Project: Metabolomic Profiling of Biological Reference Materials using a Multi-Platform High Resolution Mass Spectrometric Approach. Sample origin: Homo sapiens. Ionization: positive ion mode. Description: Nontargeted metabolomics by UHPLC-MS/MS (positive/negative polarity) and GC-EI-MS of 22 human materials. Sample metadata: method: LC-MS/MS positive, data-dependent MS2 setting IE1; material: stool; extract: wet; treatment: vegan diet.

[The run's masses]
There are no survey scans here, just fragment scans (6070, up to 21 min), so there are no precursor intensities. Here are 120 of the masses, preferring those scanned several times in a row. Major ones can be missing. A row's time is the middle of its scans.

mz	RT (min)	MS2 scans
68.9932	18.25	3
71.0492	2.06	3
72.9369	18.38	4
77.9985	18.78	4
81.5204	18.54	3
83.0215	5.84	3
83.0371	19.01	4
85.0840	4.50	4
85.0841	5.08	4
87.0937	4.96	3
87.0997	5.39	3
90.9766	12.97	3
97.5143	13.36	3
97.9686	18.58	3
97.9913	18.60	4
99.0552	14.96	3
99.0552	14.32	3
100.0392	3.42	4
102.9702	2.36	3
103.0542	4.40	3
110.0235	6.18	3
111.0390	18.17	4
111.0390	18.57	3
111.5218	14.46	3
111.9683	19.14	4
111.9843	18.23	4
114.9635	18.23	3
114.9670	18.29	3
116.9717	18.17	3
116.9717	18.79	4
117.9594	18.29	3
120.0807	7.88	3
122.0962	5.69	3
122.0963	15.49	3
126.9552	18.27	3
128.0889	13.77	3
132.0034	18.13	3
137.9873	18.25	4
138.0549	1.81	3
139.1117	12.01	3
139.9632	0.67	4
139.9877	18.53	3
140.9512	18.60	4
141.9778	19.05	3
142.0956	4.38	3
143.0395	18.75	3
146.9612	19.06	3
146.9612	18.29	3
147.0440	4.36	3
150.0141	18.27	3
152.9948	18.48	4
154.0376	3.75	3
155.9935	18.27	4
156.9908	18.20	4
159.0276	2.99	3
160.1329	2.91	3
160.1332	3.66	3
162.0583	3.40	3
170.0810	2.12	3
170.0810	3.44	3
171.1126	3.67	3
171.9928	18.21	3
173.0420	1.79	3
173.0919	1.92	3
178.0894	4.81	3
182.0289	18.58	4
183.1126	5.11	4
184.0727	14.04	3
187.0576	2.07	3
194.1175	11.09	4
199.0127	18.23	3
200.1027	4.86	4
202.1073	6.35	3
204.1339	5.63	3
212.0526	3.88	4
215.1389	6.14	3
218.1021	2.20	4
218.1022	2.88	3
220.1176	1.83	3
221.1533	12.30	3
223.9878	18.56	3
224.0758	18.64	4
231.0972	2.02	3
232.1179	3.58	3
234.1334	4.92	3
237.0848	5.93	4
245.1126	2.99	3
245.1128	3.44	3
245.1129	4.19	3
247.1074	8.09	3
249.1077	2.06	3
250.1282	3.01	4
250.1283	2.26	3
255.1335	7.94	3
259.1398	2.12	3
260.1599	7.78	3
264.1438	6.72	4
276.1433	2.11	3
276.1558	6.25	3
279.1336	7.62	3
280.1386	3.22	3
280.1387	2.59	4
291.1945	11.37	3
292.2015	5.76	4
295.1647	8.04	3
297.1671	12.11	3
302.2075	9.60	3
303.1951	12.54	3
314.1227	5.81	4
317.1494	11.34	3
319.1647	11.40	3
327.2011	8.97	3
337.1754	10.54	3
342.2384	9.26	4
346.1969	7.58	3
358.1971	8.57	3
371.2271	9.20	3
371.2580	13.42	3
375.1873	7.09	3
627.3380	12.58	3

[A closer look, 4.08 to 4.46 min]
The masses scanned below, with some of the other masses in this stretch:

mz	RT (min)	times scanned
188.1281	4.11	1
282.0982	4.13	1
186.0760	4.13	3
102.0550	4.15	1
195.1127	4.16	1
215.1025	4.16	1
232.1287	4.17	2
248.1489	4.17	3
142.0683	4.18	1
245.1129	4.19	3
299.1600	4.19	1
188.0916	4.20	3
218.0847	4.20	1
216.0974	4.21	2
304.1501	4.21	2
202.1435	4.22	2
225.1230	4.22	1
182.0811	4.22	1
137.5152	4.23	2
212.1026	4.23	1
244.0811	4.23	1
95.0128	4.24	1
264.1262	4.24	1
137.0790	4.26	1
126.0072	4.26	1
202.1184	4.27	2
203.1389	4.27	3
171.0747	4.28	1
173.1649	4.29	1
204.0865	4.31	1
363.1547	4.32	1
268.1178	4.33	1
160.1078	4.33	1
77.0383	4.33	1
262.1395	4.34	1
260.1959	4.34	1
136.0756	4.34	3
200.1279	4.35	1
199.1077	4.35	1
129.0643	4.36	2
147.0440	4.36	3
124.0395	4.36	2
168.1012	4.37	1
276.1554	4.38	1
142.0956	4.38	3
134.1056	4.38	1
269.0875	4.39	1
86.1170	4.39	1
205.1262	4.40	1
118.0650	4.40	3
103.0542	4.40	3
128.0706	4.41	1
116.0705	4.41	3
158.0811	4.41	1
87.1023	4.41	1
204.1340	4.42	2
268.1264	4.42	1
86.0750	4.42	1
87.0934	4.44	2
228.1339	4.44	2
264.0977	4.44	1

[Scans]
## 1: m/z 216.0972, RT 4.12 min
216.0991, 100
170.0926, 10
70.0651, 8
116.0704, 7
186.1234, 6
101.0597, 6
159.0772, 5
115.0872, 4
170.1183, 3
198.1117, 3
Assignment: Ion formula probably C8H14N3O4+. A better scan would help confirm this.
Annotated peaks:
  216.0991 precursor
  170.0926 C7H12N3O2+ (CH2O2 lost)
  159.0772 C6H11N2O3+ (C2H3NO lost)
  116.0704 C5H10NO2+
  115.0872 C5H11N2O+
  101.0597 C5H9O2+
  70.0651 C4H8N+

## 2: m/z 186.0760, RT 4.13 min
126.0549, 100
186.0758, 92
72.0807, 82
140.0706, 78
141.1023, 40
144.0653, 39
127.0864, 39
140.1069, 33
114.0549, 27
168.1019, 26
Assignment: The ion is C8H12NO4+.
Annotated peaks:
  186.0758 precursor
  144.0653 C6H10NO3+ (C2H2O lost)
  140.0706 C7H10NO2+ (CH2O2 lost)
  126.0549 C6H8NO2+ (C2H4O2 lost)
  114.0549 C5H8NO2+ (C3H4O2 lost)
  72.0807 C4H10N+

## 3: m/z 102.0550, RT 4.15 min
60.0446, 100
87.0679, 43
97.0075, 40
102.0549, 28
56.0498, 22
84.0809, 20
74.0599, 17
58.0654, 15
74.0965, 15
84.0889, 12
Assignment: The ion is C4H8NO2+.
Annotated peaks:
  102.0549 precursor
  74.0599 C3H8NO+ (CO lost)
  60.0446 C2H6NO+ (C2H2O lost)
  58.0654 C3H8N+ (CO2 lost)
  56.0498 C3H6N+ (CH2O2 lost)

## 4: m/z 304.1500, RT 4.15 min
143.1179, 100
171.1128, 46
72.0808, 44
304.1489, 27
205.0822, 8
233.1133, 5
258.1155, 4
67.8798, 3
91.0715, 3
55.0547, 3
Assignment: Likely formula C12H21N3O6 ([M+H]+, ion C12H22N3O6+). Likely class: Polypeptides.
Possible structures for C12H21N3O6 [M+H]+ (probability):
  Val-Ala-Asp, CC(NC(=O)C(N)C(C)C)C(=O)NC(CC(=O)O)C(=O)O, p=0.08
  Ala-Val-Asp, CC(N)C(=O)NC(C(=O)NC(CC(=O)O)C(=O)O)C(C)C, p=0.03
  none of these, p=0.89
Annotated peaks:
  304.1489 precursor
  233.1133 C9H17N2O5+ (C3H5NO lost)
  205.0822 C7H13N2O5+ (C5H9NO lost)
  171.1128 C8H15N2O2+
  143.1179 C7H15N2O+
  72.0808 C4H10N+

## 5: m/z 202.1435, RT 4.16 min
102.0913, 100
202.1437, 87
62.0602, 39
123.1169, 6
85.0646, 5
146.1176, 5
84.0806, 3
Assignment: The ion is C10H20NO3+. A better scan would help confirm this.
Annotated peaks:
  202.1437 precursor
  146.1176 C7H16NO2+ (C3H4O lost)
  123.1169 C9H15+ (CH5NO3 lost)
  102.0913 C5H12NO+
  85.0646 C5H9O+
  62.0602 C2H8NO+

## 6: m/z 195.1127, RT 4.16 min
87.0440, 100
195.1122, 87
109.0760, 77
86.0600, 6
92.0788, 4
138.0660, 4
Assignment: The ion is C10H15N2O2+.
Annotated peaks:
  195.1122 precursor
  109.0760 C6H9N2+ (C4H6O2 lost)
  87.0440 C4H7O2+
  86.0600 C4H8NO+

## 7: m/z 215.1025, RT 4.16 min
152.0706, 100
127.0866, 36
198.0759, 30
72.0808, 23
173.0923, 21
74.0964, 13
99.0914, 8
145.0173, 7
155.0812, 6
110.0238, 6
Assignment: The ion is C9H15N2O4+. Likely class: Carboxylic acids and derivatives.
Annotated peaks:
  198.0759 C9H12NO4+ (NH3 lost)
  173.0923 C7H13N2O3+ (C2H2O lost)
  155.0812 C7H11N2O2+ (C2H4O2 lost)
  152.0706 C8H10NO2+ (CH5NO2 lost)
  127.0866 C6H11N2O+ (C3H4O3 lost)
  110.0238 C5H4NO2+
  99.0914 C5H11N2+
  74.0964 C4H12N+
  72.0808 C4H10N+

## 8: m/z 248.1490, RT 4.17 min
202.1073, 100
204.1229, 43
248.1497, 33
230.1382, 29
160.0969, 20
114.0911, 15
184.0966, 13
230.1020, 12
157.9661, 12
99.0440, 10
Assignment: Likely formula C11H21NO5 ([M+H]+, ion C11H22NO5+).
Annotated peaks:
  248.1497 precursor
  230.1382 C11H20NO4+ (H2O lost)
  204.1229 C9H18NO4+ (C2H4O lost)
  202.1073 C9H16NO4+ (C2H6O lost)
  184.0966 C9H14NO3+
  160.0969 C7H14NO3+ (C4H8O2 lost)
  114.0911 C6H12NO+
  99.0440 C5H7O2+

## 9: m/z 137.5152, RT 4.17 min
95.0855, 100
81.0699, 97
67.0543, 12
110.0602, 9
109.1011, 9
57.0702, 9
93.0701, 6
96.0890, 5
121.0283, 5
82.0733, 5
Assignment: Not annotated.

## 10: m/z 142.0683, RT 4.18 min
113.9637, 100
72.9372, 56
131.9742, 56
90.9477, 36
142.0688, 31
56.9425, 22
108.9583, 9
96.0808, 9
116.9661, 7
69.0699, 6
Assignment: Ion formula probably C7H12NS+. Much of the strong signal is not assigned to this ion.

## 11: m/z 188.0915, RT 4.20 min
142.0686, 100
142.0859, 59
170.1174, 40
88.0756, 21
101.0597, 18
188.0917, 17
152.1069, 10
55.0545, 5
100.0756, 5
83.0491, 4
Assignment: Likely formula C8H13NO4 ([M+H]+, ion C8H14NO4+).

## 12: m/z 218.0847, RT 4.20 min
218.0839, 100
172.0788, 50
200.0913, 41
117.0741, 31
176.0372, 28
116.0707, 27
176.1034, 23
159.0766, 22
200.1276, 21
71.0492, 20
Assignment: Losses from the precursor: C3H6 to 176.0372, CH2O2 to 172.0788. Small ions: 116.0707 C5H10NO2+, 71.0492 C4H7O+.

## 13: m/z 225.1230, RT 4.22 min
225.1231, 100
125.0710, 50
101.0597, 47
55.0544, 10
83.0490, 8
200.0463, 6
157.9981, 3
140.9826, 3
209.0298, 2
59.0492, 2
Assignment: Likely formula C11H16N2O3 ([M+H]+, ion C11H17N2O3+).
Possible structures for C11H16N2O3 [M+H]+ (probability):
  5-(4,6-dimethyl-2-oxopyrimidin-1-yl)pentanoic acid, Cc1cc(C)n(CCCCC(=O)O)c(=O)n1, p=0.12
  none of these, p=0.88
Annotated peaks:
  225.1231 precursor
  125.0710 C6H9N2O+
  101.0597 C5H9O2+
  83.0490 C5H7O+
  59.0492 C3H7O+
  55.0544 C4H7+

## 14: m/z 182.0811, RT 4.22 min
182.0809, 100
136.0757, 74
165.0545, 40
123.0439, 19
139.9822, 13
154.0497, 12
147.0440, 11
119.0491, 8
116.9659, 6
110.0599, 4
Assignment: Level 2: Tyrosine | C9H11NO3 | [M+H]+ | NC(Cc1ccc(O)cc1)C(=O)O. Compound class: Organic acids and derivatives / Carboxylic acids and derivatives.
Annotated peaks:
  182.0809 precursor
  165.0545 C9H9O3+ (NH3 lost)
  147.0440 C9H7O2+ (H2O + NH3 lost)
  136.0757 C8H10NO+ (CH2O2 lost)
  123.0439 C7H7O2+ (C2H5NO lost)
  119.0491 C8H7O+ (CH5NO2 lost)

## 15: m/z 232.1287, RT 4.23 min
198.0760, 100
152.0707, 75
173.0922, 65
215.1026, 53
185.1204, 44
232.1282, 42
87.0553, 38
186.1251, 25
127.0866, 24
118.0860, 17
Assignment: Likely formula C9H17N3O4 ([M+H]+, ion C9H18N3O4+). Likely class: Carboxylic acids and derivatives.
Possible structures for C9H17N3O4 [M+H]+ (probability):
  Asn-Val, CC(C)C(NC(=O)C(N)CC(N)=O)C(=O)O, p=0.34
  none of these, p=0.66
Annotated peaks:
  232.1282 precursor
  215.1026 C9H15N2O4+ (NH3 lost)
  173.0922 C7H13N2O3+ (C2H5NO lost)
  152.0707 C8H10NO2+
  127.0866 C6H11N2O+
  118.0860 C5H12NO2+
  87.0553 C3H7N2O+

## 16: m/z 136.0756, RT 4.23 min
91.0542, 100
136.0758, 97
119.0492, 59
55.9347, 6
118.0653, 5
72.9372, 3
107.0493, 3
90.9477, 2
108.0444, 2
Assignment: The ion is C8H10NO+. May be an in-source fragment.
Annotated peaks:
  136.0758 precursor
  119.0492 C8H7O+ (NH3 lost)
  118.0653 C8H8N+ (H2O lost)
  91.0542 C7H7+ (CH3NO lost)

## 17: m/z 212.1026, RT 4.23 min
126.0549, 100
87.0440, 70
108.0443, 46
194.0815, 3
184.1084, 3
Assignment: Ion formula probably C9H14N3O3+.
Annotated peaks:
  126.0549 C6H8NO2+ (C3H6N2O lost)
  108.0443 C6H6NO+
  87.0440 C4H7O2+

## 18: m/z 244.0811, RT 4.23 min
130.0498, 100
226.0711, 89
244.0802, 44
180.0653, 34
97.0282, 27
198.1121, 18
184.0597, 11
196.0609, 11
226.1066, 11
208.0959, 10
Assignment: Likely formula C10H13NO6 ([M+H]+, ion C10H14NO6+). Likely class: Carboxylic acids and derivatives.
Annotated peaks:
  244.0802 precursor
  226.0711 C10H12NO5+ (H2O lost)
  196.0609 C9H10NO4+ (CH4O2 lost)
  184.0597 C8H10NO4+ (C2H4O2 lost)
  180.0653 C9H10NO3+ (CH2O2 + H2O lost)
  130.0498 C5H8NO3+
  97.0282 C5H5O2+

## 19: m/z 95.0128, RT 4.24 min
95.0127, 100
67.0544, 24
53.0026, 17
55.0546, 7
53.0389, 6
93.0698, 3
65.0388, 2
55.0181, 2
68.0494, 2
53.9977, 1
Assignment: Ion formula probably C5H3O2+.

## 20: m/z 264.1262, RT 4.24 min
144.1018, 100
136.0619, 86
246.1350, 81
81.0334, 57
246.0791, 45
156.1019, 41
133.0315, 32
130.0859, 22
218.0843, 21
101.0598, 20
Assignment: Ion formula probably C11H22NO4S+.
Annotated peaks:
  218.0843 C9H16NO3S+ (C2H6O lost)
  156.1019 C8H14NO2+
  144.1018 C7H14NO2+
  133.0315 C5H9O2S+
  130.0859 C6H12NO2+
  101.0598 C5H9O2+
  81.0334 C5H5O+

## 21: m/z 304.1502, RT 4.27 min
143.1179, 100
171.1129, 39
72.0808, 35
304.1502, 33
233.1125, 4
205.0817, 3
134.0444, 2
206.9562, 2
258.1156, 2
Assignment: Likely formula C12H21N3O6 ([M+H]+, ion C12H22N3O6+). Likely class: Polypeptides.
Possible structures for C12H21N3O6 [M+H]+ (probability):
  Val-Ala-Asp, CC(NC(=O)C(N)C(C)C)C(=O)NC(CC(=O)O)C(=O)O, p=0.08
  Ala-Val-Asp, CC(N)C(=O)NC(C(=O)NC(CC(=O)O)C(=O)O)C(C)C, p=0.03
  none of these, p=0.89
Annotated peaks:
  304.1502 precursor
  171.1129 C8H15N2O2+
  143.1179 C7H15N2O+
  72.0808 C4H10N+

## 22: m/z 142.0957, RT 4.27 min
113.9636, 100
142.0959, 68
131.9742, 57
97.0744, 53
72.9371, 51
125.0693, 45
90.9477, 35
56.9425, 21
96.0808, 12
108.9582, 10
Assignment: Reads as inorganic or metal-containing ion.

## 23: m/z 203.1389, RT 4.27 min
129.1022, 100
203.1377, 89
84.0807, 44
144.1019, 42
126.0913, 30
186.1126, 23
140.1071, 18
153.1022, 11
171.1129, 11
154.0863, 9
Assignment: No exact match. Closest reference: N-alpha-acetyllysine, CC(O)=NC(CCCCN)C(=O)O ([M+H]+ 189.1234), shifted by +14.0157 (+CH2). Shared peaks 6, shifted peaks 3. Likely C9H18N2O3, observed as [M+H]+. The link is tentative.
Annotated peaks:
  203.1377 precursor
  186.1126 C9H16NO3+ (NH3 lost)
  171.1129 C8H15N2O2+ (CH4O lost)
  154.0863 C8H12NO2+
  153.1022 C8H13N2O+
  144.1019 C7H14NO2+ (C2H5NO lost)
  140.1071 C8H14NO+ (CH5NO2 lost)
  129.1022 C6H13N2O+ (C3H6O2 lost)
  126.0913 C7H12NO+ (C2H7NO2 lost)
  84.0807 C5H10N+

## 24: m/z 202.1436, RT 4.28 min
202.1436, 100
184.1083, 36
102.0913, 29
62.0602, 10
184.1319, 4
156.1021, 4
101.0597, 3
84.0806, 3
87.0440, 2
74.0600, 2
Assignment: Likely formula C10H19NO3 ([M+H]+, ion C10H20NO3+).
Annotated peaks:
  202.1436 precursor
  156.1021 C8H14NO2+ (C2H6O lost)
  102.0913 C5H12NO+
  101.0597 C5H9O2+
  87.0440 C4H7O2+
  84.0806 C5H10N+
  74.0600 C3H8NO+
  62.0602 C2H8NO+

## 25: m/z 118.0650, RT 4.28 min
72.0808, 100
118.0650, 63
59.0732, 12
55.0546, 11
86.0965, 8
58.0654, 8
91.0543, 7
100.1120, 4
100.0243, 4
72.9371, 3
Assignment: The ion is C8H8N+.

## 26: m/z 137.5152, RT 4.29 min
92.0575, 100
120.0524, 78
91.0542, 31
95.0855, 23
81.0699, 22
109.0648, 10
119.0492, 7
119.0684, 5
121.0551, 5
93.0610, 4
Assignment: Not annotated.

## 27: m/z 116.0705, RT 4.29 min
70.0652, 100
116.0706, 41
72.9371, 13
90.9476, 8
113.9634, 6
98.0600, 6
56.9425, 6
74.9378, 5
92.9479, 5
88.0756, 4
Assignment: [M+H]+ of C5H9NO2, probably Proline, O=C(O)C1CCCN1.
Possible structures for C5H9NO2 [M+H]+ (probability):
  Proline, O=C(O)C1CCCN1, p=0.82
  none of these, p=0.18
Annotated peaks:
  116.0706 precursor
  98.0600 C5H8NO+ (H2O lost)
  70.0652 C4H8N+ pyrrolinium (proline/pyrrolidine immonium)

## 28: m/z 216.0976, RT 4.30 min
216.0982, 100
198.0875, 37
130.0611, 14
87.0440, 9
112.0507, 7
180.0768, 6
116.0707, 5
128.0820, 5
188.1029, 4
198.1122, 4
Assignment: Likely formula C8H13N3O4 ([M+H]+, ion C8H14N3O4+).
Annotated peaks:
  216.0982 precursor
  198.0875 C8H12N3O3+ (H2O lost)
  188.1029 C7H14N3O3+ (CO lost)
  180.0768 C8H10N3O2+ (2 H2O lost)
  130.0611 C4H8N3O2+ (C4H6O2 lost)
  128.0820 C5H10N3O+ (C3H4O3 lost)
  116.0707 C5H10NO2+
  112.0507 C4H6N3O+
  87.0440 C4H7O2+

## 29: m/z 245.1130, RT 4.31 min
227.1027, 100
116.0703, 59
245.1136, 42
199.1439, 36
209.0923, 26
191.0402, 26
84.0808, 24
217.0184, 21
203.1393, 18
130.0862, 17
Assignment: Likely formula C10H16N2O5 ([M+H]+, ion C10H17N2O5+). Likely class: Carboxylic acids and derivatives.
Possible structures for C10H16N2O5 [M+H]+ (probability):
  Glu-Pro, NC(CCC(=O)O)C(=O)N1CCCC1C(=O)O, p=0.39
  none of these, p=0.61
Annotated peaks:
  245.1136 precursor
  227.1027 C10H15N2O4+ (H2O lost)
  209.0923 C10H13N2O3+ (2 H2O lost)
  130.0862 C6H12NO2+
  116.0703 C5H10NO2+
  84.0808 C5H10N+

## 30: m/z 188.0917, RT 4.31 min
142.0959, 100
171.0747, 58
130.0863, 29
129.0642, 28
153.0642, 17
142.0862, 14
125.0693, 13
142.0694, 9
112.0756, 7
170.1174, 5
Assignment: The ion is C8H14NO4+. A better scan would help confirm this. Much of the strong signal is not assigned to this ion.

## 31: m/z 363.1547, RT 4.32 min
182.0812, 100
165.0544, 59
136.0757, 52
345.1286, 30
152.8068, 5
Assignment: The ion is C18H23N2O6+. Likely class: Carboxylic acids and derivatives.
Annotated peaks:
  182.0812 C9H12NO3+
  165.0544 C9H9O3+
  136.0757 C8H10NO+

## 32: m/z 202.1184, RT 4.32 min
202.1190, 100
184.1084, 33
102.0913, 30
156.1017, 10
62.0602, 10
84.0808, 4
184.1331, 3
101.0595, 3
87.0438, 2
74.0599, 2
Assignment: The ion is C8H16N3O3+.
Annotated peaks:
  202.1190 precursor
  184.1084 C8H14N3O2+ (H2O lost)
  102.0913 C5H12NO+
  101.0595 C5H9O2+
  87.0438 C4H7O2+
  84.0808 C5H10N+
  74.0599 C3H8NO+
  62.0602 C2H8NO+

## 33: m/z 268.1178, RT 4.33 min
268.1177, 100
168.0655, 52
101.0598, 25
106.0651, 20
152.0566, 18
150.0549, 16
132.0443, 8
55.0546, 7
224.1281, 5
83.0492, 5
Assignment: The ion is C13H18NO5+.
Annotated peaks:
  268.1177 precursor
  224.1281 C12H18NO3+ (CO2 lost)
  168.0655 C8H10NO3+
  150.0549 C8H8NO2+
  132.0443 C8H6NO+
  106.0651 C7H8N+
  101.0598 C5H9O2+
  83.0492 C5H7O+
  55.0546 C4H7+

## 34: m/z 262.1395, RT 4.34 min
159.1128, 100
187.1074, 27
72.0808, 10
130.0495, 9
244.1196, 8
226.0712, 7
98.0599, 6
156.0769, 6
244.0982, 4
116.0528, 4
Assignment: Likely formula C10H19N3O5 ([M+H]+, ion C10H20N3O5+).
Possible structures for C10H19N3O5 [M+H]+ (probability):
  Ser-Val-Gly, CC(C)C(NC(=O)C(N)CO)C(=O)NCC(=O)O, p=0.41
  none of these, p=0.59
Annotated peaks:
  187.1074 C8H15N2O3+ (C2H5NO2 lost)
  159.1128 C7H15N2O2+
  156.0769 C6H10N3O2+
  130.0495 C5H8NO3+
  98.0599 C5H8NO+
  72.0808 C4H10N+

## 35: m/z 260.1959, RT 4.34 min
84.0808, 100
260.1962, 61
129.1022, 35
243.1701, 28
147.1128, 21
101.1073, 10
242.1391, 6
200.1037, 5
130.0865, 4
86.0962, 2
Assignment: [M+H]+ of H-Lys-Leu-OH (C12H25N3O3); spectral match. CC(C)CC(NC(=O)C(N)CCCCN)C(=O)O The spectrum does not separate it from Lysyl-Isoleucine (CCC(C)C(NC(=O)C(N)CCCCN)C(=O)O).
Annotated peaks:
  260.1962 precursor
  243.1701 C12H23N2O3+ (NH3 lost)
  147.1128 C6H15N2O2+
  130.0865 C6H12NO2+
  129.1022 C6H13N2O+
  101.1073 C5H13N2+
  86.0962 C5H12N+
  84.0808 C5H10N+

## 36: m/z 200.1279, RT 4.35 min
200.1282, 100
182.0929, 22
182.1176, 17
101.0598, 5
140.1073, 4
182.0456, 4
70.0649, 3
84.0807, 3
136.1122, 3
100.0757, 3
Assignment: The ion is C10H18NO3+.
Annotated peaks:
  200.1282 precursor
  182.1176 C10H16NO2+ (H2O lost)
  182.0929 C10H14O3+•
  140.1073 C8H14NO+ (C2H4O2 lost)
  136.1122 C9H14N+ (CH2O2 + H2O lost)
  101.0598 C5H9O2+ (C5H9NO lost)
  100.0757 C5H10NO+
  84.0807 C5H10N+
  70.0649 C4H8N+

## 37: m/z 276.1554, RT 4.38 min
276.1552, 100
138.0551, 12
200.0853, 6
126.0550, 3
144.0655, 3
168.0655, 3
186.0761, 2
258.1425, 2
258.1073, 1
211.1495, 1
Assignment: Ion formula probably C11H22N3O5+. This spectrum alone may not be enough to confirm it.
Annotated peaks:
  276.1552 precursor
  186.0761 C8H12NO4+ (C3H10N2O lost)
  168.0655 C8H10NO3+
  144.0655 C6H10NO3+
  138.0551 C7H8NO2+
  126.0550 C6H8NO2+

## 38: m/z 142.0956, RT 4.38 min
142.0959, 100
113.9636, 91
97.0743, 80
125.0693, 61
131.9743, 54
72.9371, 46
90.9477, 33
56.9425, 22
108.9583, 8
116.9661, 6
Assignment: Reads as inorganic or metal-containing ion.

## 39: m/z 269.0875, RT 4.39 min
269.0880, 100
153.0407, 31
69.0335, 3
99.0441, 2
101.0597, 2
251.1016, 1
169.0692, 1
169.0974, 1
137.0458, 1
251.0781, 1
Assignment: Likely formula C10H12N4O5 ([M+H]+, ion C10H13N4O5+).
Annotated peaks:
  269.0880 precursor
  169.0974 C8H13N2O2+ (C2N2O3 lost)
  153.0407 C5H5N4O2+
  101.0597 C5H9O2+
  99.0441 C5H7O2+
  69.0335 C4H5O+

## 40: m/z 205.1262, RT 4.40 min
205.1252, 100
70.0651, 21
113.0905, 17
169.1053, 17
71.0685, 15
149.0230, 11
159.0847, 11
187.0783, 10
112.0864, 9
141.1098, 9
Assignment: The ion is C9H18NO4+. The selected precursor is its M+1 isotope peak.

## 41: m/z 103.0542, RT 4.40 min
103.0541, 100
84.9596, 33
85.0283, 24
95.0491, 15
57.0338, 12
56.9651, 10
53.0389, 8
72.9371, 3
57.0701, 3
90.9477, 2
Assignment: The ion is C8H7+. A better scan would help confirm this.

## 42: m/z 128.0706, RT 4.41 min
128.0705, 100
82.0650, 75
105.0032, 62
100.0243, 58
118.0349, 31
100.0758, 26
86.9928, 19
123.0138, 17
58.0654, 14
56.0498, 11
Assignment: Ion formula probably C6H10NO2+.

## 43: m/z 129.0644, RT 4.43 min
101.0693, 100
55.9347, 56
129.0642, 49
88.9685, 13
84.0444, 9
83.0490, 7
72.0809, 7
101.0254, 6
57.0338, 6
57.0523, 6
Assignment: Losses from the precursor: CO to 101.0693. Small ions: 84.0444 C4H6NO+, 83.0490 C5H7O+, 57.0338 C3H5O+.

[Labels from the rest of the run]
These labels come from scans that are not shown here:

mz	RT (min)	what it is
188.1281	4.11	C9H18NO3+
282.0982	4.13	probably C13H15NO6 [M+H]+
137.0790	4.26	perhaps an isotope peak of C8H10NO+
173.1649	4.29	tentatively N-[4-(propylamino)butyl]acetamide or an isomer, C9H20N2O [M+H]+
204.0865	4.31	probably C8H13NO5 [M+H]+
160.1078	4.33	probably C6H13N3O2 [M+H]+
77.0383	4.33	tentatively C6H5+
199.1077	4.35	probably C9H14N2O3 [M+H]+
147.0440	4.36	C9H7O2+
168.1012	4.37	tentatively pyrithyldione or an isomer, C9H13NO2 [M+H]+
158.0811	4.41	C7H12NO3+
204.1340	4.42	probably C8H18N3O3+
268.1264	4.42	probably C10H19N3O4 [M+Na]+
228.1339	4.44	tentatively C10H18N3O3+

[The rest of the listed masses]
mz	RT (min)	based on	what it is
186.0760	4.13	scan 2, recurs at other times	C8H12NO4+ (perhaps background, or a peak's tail)
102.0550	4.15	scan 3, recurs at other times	C4H8NO2+ (perhaps background, or a peak's tail)
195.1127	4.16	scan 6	C10H15N2O2+
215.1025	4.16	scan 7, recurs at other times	C9H15N2O4+ (perhaps background, or a peak's tail)
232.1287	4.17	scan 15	probably C9H17N3O4 [M+H]+
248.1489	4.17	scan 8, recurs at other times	probably C11H21NO5 [M+H]+ (perhaps background, or a peak's tail)
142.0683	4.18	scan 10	tentatively C7H12NS+ (the spectrum may be mixed)
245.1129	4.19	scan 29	probably C10H16N2O5 [M+H]+
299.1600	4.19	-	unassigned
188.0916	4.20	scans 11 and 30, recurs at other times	probably C8H13NO4 [M+H]+ (perhaps background, or a peak's tail)
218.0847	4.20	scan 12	unassigned
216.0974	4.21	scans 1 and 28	probably C8H13N3O4 [M+H]+
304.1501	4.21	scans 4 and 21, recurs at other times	probably C12H21N3O6 [M+H]+ (perhaps background, or a peak's tail)
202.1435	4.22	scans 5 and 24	probably C10H19NO3 [M+H]+
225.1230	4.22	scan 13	probably C11H16N2O3 [M+H]+
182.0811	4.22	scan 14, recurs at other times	putatively Tyrosine, C9H11NO3 [M+H]+ (perhaps background, or a peak's tail)
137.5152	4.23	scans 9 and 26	unassigned
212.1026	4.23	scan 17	tentatively C9H14N3O3+
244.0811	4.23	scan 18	probably C10H13NO6 [M+H]+
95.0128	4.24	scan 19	tentatively C5H3O2+
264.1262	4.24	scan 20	tentatively C11H22NO4S+
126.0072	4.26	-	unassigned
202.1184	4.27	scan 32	C8H16N3O3+
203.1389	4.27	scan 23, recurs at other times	probably C9H18N2O3 [M+H]+ (perhaps background, or a peak's tail)
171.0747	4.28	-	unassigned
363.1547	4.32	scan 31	C18H23N2O6+
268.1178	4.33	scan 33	C13H18NO5+
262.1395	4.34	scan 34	probably C10H19N3O5 [M+H]+
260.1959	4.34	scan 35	putatively H-Lys-Leu-OH or an isomer, C12H25N3O3 [M+H]+
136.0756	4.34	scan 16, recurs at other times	C8H10NO+ (perhaps background, or a peak's tail)
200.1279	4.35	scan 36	C10H18NO3+
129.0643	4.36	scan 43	unassigned
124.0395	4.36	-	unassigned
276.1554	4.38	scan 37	tentatively C11H22N3O5+
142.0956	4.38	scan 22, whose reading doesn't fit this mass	unassigned
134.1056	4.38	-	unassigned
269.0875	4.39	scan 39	probably C10H12N4O5 [M+H]+
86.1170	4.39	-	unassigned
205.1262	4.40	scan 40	perhaps an isotope peak of C9H18NO4+
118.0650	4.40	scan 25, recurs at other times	probably C8H8N+ (perhaps background, or a peak's tail)
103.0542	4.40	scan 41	probably C8H7+
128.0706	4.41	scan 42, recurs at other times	tentatively C6H10NO2+ (perhaps background, or a peak's tail)
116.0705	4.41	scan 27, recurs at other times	likely Proline, C5H9NO2 [M+H]+ (perhaps background, or a peak's tail)
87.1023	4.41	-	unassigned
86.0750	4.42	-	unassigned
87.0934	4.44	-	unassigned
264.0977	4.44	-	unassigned